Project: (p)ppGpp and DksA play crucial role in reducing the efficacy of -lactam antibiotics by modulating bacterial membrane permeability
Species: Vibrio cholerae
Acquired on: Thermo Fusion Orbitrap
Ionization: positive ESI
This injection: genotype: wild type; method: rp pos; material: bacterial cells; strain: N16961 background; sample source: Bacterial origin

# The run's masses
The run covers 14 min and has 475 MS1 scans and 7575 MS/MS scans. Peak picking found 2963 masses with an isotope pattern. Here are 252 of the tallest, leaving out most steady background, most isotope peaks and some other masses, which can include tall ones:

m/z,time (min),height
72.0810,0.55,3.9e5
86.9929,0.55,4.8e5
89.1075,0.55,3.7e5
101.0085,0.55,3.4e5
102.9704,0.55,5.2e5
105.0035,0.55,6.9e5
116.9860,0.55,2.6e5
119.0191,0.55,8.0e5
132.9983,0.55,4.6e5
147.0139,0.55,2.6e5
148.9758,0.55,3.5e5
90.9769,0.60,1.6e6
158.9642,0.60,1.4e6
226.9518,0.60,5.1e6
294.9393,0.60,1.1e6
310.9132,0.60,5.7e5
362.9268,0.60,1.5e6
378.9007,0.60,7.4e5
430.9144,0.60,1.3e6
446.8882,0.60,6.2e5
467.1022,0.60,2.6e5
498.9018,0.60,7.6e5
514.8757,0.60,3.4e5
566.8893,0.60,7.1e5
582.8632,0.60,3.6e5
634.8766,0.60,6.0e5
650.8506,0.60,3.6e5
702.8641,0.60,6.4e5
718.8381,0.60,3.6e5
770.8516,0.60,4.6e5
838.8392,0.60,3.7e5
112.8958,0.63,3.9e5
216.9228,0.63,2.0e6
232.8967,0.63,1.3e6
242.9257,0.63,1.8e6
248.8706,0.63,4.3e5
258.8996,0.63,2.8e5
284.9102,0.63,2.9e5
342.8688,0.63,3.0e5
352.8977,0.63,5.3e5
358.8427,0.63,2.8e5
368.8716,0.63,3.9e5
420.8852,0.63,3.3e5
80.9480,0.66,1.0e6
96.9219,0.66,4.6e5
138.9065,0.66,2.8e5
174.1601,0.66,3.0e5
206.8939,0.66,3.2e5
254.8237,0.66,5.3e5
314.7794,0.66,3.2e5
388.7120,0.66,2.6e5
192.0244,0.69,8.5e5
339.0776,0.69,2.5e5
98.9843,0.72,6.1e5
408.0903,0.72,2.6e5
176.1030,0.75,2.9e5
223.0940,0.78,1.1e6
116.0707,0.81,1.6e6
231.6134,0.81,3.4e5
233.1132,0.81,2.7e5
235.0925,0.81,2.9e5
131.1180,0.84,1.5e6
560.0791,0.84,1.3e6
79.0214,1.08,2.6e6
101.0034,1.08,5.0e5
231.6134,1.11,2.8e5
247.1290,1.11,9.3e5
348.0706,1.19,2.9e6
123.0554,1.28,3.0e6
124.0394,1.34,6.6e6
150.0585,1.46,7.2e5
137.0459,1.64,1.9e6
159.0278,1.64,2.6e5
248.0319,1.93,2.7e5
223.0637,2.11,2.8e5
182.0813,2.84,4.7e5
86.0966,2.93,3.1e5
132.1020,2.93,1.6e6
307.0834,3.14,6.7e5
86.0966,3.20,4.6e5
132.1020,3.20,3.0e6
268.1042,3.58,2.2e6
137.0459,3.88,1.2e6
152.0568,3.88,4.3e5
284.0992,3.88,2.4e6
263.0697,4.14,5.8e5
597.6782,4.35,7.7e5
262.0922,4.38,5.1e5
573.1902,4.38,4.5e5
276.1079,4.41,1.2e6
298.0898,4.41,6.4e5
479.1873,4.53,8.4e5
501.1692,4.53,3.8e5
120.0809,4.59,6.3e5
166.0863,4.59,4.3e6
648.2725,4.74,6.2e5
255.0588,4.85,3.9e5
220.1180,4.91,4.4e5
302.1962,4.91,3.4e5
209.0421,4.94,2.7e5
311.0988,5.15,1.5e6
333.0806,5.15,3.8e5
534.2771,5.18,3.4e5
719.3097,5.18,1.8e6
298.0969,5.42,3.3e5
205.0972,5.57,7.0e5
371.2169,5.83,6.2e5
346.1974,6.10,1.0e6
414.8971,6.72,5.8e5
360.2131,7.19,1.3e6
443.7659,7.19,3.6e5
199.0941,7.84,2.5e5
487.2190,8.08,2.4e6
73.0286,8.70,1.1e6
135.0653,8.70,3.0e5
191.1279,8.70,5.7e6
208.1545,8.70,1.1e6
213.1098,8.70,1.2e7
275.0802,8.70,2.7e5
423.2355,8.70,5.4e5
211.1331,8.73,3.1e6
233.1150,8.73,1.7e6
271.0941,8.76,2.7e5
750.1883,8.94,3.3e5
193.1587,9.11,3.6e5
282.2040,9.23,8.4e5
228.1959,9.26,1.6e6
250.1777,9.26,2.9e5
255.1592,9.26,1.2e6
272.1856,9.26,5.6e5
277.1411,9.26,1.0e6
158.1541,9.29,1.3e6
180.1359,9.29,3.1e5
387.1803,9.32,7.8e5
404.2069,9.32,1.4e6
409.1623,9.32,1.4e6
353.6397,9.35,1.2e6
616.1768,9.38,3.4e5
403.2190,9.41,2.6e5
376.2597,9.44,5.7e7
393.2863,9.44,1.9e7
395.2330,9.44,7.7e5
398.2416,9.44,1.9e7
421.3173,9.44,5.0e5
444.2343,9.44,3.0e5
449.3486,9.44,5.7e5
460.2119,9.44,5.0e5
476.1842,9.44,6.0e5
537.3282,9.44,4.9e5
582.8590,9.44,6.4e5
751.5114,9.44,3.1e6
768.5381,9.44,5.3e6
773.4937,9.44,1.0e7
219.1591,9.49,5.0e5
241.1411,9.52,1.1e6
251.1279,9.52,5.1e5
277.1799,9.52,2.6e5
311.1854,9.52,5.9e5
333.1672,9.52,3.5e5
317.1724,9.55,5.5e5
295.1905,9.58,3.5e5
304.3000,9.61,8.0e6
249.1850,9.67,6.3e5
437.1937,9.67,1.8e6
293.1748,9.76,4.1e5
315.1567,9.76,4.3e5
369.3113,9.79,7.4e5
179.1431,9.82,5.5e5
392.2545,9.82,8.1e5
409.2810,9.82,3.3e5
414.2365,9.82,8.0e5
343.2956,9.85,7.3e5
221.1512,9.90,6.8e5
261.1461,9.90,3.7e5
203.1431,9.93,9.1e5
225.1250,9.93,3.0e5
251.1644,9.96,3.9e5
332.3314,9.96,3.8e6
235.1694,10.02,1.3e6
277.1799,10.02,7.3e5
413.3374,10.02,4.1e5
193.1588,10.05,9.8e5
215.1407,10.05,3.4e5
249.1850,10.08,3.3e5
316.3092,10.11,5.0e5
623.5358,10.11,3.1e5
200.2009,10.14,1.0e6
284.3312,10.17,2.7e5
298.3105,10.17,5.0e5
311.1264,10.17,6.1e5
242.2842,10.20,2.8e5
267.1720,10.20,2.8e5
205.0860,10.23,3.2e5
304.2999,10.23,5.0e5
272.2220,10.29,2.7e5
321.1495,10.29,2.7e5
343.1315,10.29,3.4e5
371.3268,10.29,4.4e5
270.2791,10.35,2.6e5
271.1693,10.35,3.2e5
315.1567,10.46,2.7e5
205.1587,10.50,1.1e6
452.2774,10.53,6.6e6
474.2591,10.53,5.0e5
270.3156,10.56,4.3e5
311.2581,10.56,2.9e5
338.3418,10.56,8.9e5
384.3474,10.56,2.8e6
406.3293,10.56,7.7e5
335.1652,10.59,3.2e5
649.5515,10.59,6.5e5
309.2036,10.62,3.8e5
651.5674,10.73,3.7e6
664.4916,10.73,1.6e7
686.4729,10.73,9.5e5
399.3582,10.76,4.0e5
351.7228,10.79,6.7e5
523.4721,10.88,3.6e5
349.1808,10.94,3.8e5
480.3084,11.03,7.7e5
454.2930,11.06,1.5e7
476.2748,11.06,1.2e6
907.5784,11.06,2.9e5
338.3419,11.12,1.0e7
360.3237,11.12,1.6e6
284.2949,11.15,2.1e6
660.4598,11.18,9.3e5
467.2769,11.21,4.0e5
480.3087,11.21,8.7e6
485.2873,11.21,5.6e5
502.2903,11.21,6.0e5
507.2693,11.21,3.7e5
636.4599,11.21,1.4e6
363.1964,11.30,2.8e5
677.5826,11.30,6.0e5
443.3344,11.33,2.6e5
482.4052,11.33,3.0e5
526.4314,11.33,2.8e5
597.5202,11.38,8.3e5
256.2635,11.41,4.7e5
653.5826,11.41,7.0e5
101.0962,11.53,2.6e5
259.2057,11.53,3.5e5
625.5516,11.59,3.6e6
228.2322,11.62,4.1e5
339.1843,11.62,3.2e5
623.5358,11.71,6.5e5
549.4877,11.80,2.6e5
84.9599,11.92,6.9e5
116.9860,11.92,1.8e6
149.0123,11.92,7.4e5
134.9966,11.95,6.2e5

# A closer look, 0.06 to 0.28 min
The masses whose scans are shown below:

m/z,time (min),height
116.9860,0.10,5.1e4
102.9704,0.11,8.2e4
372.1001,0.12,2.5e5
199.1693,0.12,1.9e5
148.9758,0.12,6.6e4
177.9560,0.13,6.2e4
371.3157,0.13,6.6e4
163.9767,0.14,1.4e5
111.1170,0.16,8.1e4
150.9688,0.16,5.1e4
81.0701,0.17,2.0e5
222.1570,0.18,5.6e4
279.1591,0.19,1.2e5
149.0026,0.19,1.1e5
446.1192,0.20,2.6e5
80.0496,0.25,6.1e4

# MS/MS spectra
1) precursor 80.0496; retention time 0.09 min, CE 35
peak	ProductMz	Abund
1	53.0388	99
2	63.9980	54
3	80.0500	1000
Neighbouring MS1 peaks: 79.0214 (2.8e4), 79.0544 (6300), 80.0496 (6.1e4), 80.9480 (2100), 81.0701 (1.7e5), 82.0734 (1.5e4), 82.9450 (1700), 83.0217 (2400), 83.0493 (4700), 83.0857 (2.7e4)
Ion formula probably C5H6N+.
Assigned peaks:
- 53.0388: C4H5+ (loss of HCN)
- 80.0500: C5H6N+ (precursor)

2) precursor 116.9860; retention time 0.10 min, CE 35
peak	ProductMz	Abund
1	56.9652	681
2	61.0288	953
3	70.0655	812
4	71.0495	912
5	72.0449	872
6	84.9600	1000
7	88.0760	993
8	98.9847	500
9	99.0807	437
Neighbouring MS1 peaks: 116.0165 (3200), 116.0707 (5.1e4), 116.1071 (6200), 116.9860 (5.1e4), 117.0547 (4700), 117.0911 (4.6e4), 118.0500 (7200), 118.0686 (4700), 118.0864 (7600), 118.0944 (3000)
Likely inorganic or metal-containing ion. A better scan would help confirm this. The spectrum may be mixed.

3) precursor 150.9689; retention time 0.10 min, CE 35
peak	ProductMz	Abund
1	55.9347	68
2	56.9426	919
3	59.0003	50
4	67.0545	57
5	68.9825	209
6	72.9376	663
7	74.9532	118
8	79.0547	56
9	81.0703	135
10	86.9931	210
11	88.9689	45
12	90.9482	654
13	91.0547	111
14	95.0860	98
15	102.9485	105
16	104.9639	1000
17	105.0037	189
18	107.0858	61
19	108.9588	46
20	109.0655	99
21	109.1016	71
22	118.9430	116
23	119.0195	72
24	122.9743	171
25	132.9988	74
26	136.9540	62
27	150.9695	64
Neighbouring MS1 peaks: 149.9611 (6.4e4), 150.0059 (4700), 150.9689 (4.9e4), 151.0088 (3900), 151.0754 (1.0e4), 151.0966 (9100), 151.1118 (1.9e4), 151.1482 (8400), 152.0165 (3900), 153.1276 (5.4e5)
Neutral losses: CH2O2 to 104.9639, C2H4O2 to 90.9482. No confident formula. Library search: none. The spectrum may be mixed.

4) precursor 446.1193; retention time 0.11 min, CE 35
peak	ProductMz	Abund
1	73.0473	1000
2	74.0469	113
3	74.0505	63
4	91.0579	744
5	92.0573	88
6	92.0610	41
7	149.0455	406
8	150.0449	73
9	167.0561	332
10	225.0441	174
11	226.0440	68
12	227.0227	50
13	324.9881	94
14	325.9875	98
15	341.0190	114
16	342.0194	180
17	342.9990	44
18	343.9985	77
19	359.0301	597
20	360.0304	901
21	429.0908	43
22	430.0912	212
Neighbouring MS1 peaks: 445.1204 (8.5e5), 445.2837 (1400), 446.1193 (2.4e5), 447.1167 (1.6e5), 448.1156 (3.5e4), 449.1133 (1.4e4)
Likely siloxane background ion.

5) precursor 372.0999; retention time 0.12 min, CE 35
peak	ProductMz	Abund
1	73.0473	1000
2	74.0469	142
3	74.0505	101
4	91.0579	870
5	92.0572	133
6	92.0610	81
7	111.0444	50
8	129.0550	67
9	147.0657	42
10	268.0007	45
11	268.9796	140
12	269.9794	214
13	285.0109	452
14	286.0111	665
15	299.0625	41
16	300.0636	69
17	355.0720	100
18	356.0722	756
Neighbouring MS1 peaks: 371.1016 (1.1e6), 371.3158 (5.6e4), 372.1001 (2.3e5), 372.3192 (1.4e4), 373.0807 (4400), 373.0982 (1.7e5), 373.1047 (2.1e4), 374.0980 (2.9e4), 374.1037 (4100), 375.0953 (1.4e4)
Low-mass fragments fit 129.0550 C6H9O3+, 111.0444 C6H7O2+. No confident formula. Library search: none.

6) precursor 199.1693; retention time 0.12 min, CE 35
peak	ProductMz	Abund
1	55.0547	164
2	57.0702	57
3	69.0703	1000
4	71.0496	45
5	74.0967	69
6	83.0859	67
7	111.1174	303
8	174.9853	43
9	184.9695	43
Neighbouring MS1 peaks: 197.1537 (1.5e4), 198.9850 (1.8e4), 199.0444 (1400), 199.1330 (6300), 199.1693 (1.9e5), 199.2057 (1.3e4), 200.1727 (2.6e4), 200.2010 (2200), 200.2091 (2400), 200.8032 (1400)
Likely formula C12H22O2 ([M+H]+, ion C12H23O2+).
Assigned peaks:
- 55.0547: C4H7+
- 57.0702: C4H9+
- 69.0703: C5H9+
- 71.0496: C4H7O+
- 83.0859: C6H11+
- 111.1174: C8H15+ (loss of C4H8O2)

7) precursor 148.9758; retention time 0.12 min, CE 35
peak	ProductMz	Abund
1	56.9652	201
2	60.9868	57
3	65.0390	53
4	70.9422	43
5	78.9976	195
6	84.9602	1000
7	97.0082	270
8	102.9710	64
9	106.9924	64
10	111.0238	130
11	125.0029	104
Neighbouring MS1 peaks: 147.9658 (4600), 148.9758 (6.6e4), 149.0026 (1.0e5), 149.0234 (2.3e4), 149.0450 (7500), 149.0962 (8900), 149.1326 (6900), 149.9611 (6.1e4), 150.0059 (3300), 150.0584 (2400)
Neutral losses: CH2O2 + H2O to 84.9602. No confident formula. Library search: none. The spectrum may be mixed.

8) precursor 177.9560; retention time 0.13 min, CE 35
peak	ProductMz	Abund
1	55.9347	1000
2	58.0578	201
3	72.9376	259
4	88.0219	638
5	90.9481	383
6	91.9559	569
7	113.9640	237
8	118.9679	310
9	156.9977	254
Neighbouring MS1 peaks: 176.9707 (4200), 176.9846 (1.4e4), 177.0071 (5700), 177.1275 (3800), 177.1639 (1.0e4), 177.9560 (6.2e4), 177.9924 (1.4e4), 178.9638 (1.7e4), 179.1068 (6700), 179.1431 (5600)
Likely inorganic or metal-containing ion.

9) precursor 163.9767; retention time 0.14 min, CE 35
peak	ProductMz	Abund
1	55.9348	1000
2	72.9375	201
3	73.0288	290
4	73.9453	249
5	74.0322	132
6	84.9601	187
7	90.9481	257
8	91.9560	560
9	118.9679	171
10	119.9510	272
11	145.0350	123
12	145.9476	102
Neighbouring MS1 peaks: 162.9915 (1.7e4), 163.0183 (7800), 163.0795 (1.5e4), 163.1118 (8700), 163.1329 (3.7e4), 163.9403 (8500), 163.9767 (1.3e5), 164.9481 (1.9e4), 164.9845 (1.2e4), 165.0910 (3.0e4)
Likely inorganic or metal-containing ion.

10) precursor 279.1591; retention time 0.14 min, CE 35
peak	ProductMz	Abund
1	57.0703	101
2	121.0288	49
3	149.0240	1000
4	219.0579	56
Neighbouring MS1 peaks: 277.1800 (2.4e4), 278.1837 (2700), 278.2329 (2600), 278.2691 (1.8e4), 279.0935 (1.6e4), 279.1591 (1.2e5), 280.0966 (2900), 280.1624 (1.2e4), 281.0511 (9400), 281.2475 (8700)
Likely Dibutyl phthalate, CCCCOC(=O)c1ccccc1C(=O)OCCCC or a close isomer (C16H22O4, [M+H]+). Class: Benzene and substituted derivatives.
Assigned peaks:
- 57.0703: C4H9+
- 121.0288: C7H5O2+
- 149.0240: C8H5O3+

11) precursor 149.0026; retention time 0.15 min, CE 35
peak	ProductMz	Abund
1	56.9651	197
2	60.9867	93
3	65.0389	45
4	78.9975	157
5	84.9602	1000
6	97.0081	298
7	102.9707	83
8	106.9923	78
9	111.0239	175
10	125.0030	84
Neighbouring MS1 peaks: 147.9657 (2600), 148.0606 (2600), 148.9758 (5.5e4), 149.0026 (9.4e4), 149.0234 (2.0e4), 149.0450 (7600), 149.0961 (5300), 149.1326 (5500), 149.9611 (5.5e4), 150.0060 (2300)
Probably not a sample metabolite as such: calcium adduct ion, CaC5H5N2O+. The spectrum may be mixed.

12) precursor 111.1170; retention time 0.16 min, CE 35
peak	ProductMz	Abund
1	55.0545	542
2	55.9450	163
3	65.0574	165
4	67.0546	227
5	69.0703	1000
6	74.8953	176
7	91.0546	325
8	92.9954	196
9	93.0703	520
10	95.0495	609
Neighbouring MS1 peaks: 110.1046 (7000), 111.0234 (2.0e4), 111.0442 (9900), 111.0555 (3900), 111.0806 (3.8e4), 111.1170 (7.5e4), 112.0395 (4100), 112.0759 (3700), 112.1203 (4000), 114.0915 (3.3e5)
Ion formula C8H15+; adduct and structure open.

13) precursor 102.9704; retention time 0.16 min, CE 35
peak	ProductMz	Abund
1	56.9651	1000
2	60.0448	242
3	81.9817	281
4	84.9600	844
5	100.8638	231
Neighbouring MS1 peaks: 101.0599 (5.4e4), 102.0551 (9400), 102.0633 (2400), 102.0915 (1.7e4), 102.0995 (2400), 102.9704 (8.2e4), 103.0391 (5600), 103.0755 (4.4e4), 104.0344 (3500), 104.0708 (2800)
Likely inorganic or metal-containing ion.

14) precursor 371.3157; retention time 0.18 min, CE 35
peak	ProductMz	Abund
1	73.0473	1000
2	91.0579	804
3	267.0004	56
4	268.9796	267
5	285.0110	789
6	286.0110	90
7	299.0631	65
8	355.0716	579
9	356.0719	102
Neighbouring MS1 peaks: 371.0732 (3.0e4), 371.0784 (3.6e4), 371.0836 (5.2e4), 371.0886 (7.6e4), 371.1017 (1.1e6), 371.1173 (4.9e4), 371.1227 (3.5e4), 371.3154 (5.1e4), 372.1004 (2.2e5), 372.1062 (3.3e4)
Ion formula probably C22H43O4+. This spectrum alone may not be enough to confirm it. Some main peaks are unassigned, so the spectrum may be mixed. The spectrum may be mixed.

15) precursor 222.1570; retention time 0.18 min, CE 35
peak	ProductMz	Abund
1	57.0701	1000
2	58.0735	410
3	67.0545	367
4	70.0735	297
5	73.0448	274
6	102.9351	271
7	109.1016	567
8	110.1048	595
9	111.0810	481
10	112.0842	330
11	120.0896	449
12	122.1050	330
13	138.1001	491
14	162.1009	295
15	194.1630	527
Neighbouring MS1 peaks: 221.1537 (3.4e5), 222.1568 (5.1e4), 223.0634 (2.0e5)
Ion formula C14H21O2+; adduct and structure open. What was isolated is the M+1 isotope of that ion.

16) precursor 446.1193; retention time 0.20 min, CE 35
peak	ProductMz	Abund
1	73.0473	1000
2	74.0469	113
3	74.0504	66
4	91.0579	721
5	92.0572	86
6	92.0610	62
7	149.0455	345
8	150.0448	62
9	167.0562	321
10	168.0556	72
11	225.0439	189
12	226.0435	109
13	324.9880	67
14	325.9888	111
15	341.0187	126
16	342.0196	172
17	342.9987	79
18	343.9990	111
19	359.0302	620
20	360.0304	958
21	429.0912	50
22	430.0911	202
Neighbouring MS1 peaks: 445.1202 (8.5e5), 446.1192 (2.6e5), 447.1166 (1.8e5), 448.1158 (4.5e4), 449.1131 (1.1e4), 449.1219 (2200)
Likely siloxane background ion.

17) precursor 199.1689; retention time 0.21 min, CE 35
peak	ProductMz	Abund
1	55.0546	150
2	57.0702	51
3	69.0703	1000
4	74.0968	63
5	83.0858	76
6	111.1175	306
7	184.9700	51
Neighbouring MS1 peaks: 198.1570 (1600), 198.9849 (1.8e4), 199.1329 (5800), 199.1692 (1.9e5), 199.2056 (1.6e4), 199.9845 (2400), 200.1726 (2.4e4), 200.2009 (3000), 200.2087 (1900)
Likely formula C12H22O2 ([M+H]+, ion C12H23O2+).
Assigned peaks:
- 55.0546: C4H7+
- 57.0702: C4H9+
- 69.0703: C5H9+
- 83.0858: C6H11+
- 111.1175: C8H15+ (loss of C4H8O2)

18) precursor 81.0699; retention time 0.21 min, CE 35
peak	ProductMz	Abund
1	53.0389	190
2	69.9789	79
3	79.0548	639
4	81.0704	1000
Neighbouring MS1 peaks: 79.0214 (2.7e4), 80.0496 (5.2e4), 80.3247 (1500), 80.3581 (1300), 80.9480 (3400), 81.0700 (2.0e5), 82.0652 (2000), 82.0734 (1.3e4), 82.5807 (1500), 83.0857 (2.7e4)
Ion formula C6H9+; adduct and structure open.

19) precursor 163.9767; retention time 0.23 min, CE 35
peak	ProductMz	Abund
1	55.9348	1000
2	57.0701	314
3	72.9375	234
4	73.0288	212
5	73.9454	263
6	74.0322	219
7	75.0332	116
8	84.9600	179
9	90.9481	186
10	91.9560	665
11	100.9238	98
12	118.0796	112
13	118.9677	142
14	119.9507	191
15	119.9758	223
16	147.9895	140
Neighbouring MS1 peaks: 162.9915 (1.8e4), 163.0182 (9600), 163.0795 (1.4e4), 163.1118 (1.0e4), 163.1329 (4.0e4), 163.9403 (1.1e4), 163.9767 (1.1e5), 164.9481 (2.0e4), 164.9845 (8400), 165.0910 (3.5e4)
Likely inorganic or metal-containing ion.

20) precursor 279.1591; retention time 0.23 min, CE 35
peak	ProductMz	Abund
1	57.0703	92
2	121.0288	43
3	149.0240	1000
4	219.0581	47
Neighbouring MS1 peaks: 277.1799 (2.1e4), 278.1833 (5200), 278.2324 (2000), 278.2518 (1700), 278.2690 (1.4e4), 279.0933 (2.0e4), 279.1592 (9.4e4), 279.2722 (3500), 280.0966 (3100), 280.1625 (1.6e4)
Likely Dibutyl phthalate, CCCCOC(=O)c1ccccc1C(=O)OCCCC or a close isomer (C16H22O4, [M+H]+). Class: Benzene and substituted derivatives.
Assigned peaks:
- 57.0703: C4H9+
- 121.0288: C7H5O2+
- 149.0240: C8H5O3+

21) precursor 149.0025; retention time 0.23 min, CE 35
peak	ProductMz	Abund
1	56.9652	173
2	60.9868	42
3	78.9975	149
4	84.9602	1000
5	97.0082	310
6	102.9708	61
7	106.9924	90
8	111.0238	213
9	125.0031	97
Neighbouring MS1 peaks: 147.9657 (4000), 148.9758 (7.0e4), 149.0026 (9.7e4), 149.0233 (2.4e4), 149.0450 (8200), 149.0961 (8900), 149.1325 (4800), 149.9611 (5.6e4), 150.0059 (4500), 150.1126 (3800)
Probably not a sample metabolite as such: calcium adduct ion, CaC5H5N2O+. The spectrum may be mixed.

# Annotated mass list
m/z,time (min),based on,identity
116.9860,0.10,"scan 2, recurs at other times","probably an inorganic or metal-containing ion (perhaps background, or a peak's tail)"
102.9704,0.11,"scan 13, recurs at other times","probably an inorganic or metal-containing ion (perhaps background, or a peak's tail)"
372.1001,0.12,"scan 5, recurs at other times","unassigned (perhaps background, or a peak's tail)"
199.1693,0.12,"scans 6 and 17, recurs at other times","probably C12H22O2 [M+H]+ (perhaps background, or a peak's tail)"
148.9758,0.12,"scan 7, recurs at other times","unassigned (perhaps background, or a peak's tail)"
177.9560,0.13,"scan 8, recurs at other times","probably an inorganic or metal-containing ion (perhaps background, or a peak's tail)"
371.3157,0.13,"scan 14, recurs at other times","tentatively C22H43O4+ (the spectrum may be mixed) (perhaps background, or a peak's tail)"
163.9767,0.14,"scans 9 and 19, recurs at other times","probably an inorganic or metal-containing ion (perhaps background, or a peak's tail)"
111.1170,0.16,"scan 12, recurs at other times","probably C8H15+ (perhaps background, or a peak's tail)"
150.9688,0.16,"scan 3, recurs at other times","unassigned (perhaps background, or a peak's tail)"
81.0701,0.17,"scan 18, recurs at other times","probably C6H9+ (perhaps background, or a peak's tail)"
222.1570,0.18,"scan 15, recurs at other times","perhaps an isotope peak of C14H21O2+ (perhaps background, or a peak's tail)"
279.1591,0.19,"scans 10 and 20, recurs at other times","likely Dibutyl phthalate or an isomer, C16H22O4 [M+H]+, usually a lab contaminant (perhaps background, or a peak's tail)"
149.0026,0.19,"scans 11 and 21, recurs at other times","probably a calcium adduct ion (perhaps background, or a peak's tail)"
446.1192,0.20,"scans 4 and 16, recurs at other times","probably a siloxane background ion (perhaps background, or a peak's tail)"
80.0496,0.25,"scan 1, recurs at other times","tentatively C5H6N+ (perhaps background, or a peak's tail)"